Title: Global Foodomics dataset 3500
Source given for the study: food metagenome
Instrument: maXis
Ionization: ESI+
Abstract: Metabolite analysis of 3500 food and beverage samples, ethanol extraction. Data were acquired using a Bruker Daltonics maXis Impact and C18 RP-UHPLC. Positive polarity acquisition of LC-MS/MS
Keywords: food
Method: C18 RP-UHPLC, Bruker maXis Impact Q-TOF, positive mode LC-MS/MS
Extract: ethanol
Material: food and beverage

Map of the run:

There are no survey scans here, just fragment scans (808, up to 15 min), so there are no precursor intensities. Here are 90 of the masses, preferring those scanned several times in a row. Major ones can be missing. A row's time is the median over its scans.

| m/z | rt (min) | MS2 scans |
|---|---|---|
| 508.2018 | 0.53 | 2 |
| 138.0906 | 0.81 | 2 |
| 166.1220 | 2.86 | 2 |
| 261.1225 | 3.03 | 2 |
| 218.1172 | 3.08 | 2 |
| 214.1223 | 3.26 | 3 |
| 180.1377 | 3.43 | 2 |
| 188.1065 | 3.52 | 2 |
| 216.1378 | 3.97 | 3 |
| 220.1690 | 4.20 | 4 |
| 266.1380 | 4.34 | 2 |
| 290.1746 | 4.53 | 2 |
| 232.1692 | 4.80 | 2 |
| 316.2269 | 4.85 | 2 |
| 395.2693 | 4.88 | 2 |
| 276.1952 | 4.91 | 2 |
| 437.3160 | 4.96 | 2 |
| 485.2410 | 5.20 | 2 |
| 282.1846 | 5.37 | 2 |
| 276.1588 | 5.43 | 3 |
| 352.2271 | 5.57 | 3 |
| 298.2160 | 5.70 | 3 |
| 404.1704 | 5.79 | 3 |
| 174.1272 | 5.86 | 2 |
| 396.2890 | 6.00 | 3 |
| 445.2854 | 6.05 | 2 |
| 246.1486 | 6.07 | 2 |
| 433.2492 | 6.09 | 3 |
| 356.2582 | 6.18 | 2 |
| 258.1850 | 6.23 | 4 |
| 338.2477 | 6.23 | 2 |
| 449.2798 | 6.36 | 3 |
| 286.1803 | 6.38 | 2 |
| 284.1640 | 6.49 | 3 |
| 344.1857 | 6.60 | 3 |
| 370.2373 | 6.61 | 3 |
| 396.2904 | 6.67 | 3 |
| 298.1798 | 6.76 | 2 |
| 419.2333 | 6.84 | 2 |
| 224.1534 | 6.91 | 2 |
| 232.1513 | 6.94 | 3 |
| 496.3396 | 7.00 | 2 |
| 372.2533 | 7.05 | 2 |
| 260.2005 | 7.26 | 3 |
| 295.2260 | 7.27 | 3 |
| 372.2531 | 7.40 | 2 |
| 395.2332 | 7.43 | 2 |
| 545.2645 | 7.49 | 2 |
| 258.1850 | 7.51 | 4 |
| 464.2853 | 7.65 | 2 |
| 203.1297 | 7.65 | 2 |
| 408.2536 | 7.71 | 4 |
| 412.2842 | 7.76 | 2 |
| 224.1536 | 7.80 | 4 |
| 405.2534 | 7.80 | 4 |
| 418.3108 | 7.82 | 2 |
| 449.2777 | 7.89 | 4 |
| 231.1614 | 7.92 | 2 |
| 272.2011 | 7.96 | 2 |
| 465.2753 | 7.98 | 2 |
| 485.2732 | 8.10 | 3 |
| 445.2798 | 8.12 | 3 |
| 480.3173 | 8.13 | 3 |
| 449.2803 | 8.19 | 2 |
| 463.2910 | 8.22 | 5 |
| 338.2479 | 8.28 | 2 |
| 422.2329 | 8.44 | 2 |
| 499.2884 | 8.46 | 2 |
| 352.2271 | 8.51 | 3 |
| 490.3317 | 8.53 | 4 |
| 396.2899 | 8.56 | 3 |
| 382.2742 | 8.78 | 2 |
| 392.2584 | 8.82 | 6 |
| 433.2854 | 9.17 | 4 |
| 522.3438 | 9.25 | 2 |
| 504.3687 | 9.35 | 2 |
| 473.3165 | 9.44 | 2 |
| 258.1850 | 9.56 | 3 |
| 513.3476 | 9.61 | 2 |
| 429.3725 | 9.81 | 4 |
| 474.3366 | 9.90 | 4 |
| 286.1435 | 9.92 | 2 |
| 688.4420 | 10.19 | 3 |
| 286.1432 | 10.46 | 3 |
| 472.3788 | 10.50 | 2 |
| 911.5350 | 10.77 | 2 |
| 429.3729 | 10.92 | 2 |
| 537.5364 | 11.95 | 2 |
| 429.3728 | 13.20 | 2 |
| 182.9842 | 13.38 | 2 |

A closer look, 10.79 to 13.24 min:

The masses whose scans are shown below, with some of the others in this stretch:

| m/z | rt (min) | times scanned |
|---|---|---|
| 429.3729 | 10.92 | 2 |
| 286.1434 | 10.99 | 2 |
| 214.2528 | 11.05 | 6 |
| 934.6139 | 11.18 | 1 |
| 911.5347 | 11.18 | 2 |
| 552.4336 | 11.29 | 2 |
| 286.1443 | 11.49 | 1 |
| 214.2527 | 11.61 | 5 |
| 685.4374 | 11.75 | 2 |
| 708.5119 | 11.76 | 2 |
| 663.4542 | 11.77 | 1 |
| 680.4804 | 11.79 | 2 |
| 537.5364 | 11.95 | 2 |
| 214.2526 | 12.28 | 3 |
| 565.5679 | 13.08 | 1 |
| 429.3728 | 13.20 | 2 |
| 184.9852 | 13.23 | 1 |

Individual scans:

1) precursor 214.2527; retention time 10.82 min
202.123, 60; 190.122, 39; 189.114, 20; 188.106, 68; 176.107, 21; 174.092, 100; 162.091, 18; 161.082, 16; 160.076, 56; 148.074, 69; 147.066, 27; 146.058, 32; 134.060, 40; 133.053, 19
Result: Best ion formula, uncertain: C14H32N+. Some main peaks are unassigned, so the spectrum may be mixed.

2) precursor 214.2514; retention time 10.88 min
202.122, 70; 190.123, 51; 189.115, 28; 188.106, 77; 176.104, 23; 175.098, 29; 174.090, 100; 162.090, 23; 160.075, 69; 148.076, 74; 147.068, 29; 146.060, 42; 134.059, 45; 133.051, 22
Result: Best ion formula, uncertain: C14H32N+. Some main peaks are unassigned, so the spectrum may be mixed.

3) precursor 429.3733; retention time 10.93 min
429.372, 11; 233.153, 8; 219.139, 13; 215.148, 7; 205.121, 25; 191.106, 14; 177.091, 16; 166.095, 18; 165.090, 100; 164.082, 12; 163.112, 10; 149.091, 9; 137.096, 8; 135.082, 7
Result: The ion is C29H49O2+. Estimated probability 0.98. Likely class: Prenol lipids.
Fragment ions:
429.372 precursor
233.153 C15H21O2+
219.139 C14H19O2+
205.121 C13H17O2+
191.106 C12H15O2+
177.091 C11H13O2+
165.090 C10H13O2+
163.112 C11H15O+
137.096 C9H13O+
Possible structures for C29H48O2 [M+H]+ (probability):
0.26 Cc1c(C)c2c(c(C)c1O)CCC(C)(C=CCC(C)CCCC(C)CCCC(C)C)O2
0.74 other

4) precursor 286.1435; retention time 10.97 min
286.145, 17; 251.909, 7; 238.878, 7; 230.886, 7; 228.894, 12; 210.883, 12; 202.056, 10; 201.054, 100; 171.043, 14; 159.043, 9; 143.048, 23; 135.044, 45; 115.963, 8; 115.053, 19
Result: The ion is C17H20NO3+. Estimated probability 0.98. Likely class: Benzodioxoles. This scan alone may not settle the call.
Fragment ions:
286.145 precursor
201.054 C12H9O3+ loss of C5H11N
171.043 C11H7O2+
159.043 C10H7O2+
143.048 C10H7O+
135.044 C8H7O2+
115.053 C9H7+

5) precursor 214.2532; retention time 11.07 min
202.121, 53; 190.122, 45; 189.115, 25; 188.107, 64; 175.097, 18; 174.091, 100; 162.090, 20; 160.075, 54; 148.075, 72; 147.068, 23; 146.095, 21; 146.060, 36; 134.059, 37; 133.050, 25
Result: Best ion formula, uncertain: C14H32N+. Some main peaks are unassigned, so the spectrum may be mixed.

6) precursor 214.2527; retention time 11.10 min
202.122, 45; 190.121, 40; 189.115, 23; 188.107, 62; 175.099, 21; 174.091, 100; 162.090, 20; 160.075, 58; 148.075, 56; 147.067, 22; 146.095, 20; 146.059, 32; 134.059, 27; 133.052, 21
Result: Best ion formula, uncertain: C14H32N+. Some main peaks are unassigned, so the spectrum may be mixed.

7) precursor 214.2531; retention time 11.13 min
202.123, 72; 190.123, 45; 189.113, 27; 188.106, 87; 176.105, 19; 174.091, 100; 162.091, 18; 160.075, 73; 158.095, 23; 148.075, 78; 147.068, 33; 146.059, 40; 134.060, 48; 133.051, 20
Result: Best ion formula, uncertain: C14H32N+. Some main peaks are unassigned, so the spectrum may be mixed.

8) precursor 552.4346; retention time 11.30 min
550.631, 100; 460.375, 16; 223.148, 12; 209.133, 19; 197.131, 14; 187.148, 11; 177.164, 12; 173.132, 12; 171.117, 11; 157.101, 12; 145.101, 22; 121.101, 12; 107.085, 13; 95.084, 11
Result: By mass alone: 171.117 C13H15+, 157.101 C12H13+, 145.101 C11H13+, 121.101 C9H13+, 107.085 C8H11+.

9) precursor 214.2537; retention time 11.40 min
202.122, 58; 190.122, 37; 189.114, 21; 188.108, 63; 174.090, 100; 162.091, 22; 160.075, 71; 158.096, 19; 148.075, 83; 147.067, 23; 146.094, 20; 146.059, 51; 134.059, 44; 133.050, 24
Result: Best ion formula, uncertain: C14H32N+. Some main peaks are unassigned, so the spectrum may be mixed.

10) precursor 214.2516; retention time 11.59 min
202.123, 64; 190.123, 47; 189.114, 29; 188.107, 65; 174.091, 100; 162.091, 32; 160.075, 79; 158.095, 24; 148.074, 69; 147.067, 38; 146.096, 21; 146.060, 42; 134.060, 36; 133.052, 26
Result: Best ion formula, uncertain: C14H32N+. Some main peaks are unassigned, so the spectrum may be mixed.

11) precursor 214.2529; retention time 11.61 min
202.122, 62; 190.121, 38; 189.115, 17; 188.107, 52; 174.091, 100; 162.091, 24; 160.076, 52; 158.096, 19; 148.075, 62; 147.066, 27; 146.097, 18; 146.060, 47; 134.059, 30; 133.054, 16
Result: Best ion formula, uncertain: C14H32N+. Some main peaks are unassigned, so the spectrum may be mixed.

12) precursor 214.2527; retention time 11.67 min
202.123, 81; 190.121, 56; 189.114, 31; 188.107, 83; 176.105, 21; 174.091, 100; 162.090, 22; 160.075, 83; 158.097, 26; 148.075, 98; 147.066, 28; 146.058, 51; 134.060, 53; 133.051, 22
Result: Best ion formula, uncertain: C14H32N+. This scan alone may not settle the call. Some main peaks are unassigned, so the spectrum may be mixed.

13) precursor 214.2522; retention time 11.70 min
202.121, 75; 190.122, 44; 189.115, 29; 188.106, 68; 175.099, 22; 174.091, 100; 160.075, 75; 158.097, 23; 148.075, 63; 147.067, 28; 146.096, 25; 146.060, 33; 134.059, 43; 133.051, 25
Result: Best ion formula, uncertain: C14H32N+. Some main peaks are unassigned, so the spectrum may be mixed.

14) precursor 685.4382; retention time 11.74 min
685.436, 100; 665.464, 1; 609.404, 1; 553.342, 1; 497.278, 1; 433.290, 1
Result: [M+Na]+ of C42H63O4P, probably Tris(2,4-di-tert-butylphenyl)phosphate, CC(C)(C)c1ccc(OP(=O)(Oc2ccc(C(C)(C)C)cc2C(C)(C)C)Oc2ccc(C(C)(C)C)cc2C(C)(C)C)c(C(C)(C)C)c1. Another ion of the same compound would help confirm this. Estimated probability 0.70.

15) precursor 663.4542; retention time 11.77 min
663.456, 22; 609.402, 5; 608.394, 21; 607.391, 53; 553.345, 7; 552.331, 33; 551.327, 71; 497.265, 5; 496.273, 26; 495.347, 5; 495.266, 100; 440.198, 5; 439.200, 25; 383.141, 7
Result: Comes out with scan 14, and together they fit one molecule, C42H63O4P, as [M+Na]+ there and [M+H]+ here. [M+H]+ of Tris(2,4-di-tert-butylphenyl)phosphate (C42H63O4P); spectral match. CC(C)(C)c1ccc(OP(=O)(Oc2ccc(C(C)(C)C)cc2C(C)(C)C)Oc2ccc(C(C)(C)C)cc2C(C)(C)C)c(C(C)(C)C)c1 Regioisomers cannot be ruled out by MS2. Compound class: Organic acids and derivatives > Organic phosphoric acids and derivatives.
Fragment ions:
663.456 precursor
609.402 C38H58O4P+ loss of C4H6
607.391 C38H56O4P+ loss of C4H8
551.327 C34H48O4P+
495.266 C30H40O4P+
439.200 C26H32O4P+
383.141 C22H24O4P+

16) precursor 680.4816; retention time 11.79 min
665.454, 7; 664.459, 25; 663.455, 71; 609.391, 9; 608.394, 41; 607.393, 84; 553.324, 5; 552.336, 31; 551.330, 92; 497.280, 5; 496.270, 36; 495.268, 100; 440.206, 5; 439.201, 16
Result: Comes out with scan 14, and the two masses fit one molecule, C42H63O4P, as [M+Na]+ there and [M+NH4]+ here. That would make the ion C42H67NO4P+.
Fragment ions:
663.455 C42H64O4P+ loss of NH3
607.393 C38H56O4P+ loss of C4H11N
551.330 C34H48O4P+
497.280 C30H42O4P+
439.201 C26H32O4P+

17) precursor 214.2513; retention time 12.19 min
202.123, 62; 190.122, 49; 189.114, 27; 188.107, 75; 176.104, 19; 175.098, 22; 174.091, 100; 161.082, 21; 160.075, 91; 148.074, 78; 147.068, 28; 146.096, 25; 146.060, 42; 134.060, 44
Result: Best ion formula, uncertain: C14H32N+. This scan alone may not settle the call. Some main peaks are unassigned, so the spectrum may be mixed.

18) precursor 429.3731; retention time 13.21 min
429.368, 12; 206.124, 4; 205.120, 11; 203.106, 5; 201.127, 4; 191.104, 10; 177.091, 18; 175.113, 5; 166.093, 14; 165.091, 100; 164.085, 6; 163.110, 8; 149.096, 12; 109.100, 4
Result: The ion is C29H49O2+. Estimated probability 0.98. Likely class: Prenol lipids.
Fragment ions:
429.368 precursor
205.120 C13H17O2+
203.106 C13H15O2+
201.127 C14H17O+
177.091 C11H13O2+
175.113 C12H15O+
165.091 C10H13O2+
163.110 C11H15O+
149.096 C10H13O+

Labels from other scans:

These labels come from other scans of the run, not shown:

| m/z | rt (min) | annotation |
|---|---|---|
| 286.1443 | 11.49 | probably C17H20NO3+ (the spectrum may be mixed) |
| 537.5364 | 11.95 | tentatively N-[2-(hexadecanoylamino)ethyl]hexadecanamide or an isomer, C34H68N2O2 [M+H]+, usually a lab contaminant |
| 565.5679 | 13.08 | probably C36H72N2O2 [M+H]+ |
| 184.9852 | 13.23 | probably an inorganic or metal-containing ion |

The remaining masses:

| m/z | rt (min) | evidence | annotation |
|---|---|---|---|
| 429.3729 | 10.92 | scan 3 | C29H49O2+ |
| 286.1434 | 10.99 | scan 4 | probably C17H20NO3+ |
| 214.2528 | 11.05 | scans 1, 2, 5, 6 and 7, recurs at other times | tentatively C14H32N+ (the spectrum may be mixed) (perhaps background, or a peak's tail) |
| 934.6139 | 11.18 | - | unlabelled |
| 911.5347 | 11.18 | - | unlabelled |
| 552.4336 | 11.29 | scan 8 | unlabelled |
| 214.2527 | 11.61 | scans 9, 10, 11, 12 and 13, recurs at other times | tentatively C14H32N+ (the spectrum may be mixed) (perhaps background, or a peak's tail) |
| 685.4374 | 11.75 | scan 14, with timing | probably [M+Na]+ of the molecule that gives 663.4542 (putatively Tris(2,4-di-tert-butylphenyl)phosphate), usually a lab contaminant |
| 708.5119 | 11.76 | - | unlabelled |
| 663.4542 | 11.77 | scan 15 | putatively Tris(2,4-di-tert-butylphenyl)phosphate, C42H63O4P [M+H]+, usually a lab contaminant |
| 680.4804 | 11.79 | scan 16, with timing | probably [M+NH4]+ of the molecule that gives 663.4542 (putatively Tris(2,4-di-tert-butylphenyl)phosphate), usually a lab contaminant |
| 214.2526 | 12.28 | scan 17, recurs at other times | tentatively C14H32N+ (the spectrum may be mixed) (perhaps background, or a peak's tail) |
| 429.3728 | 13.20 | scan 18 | C29H49O2+ |

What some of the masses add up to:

- At 11.77 min, 3 masses probably come from one molecule, putatively Tris(2,4-di-tert-butylphenyl)phosphate (C42H63O4P), usually a lab contaminant: 663.4542 [M+H]+, 685.4374 [M+Na]+ and 680.4804 [M+NH4]+.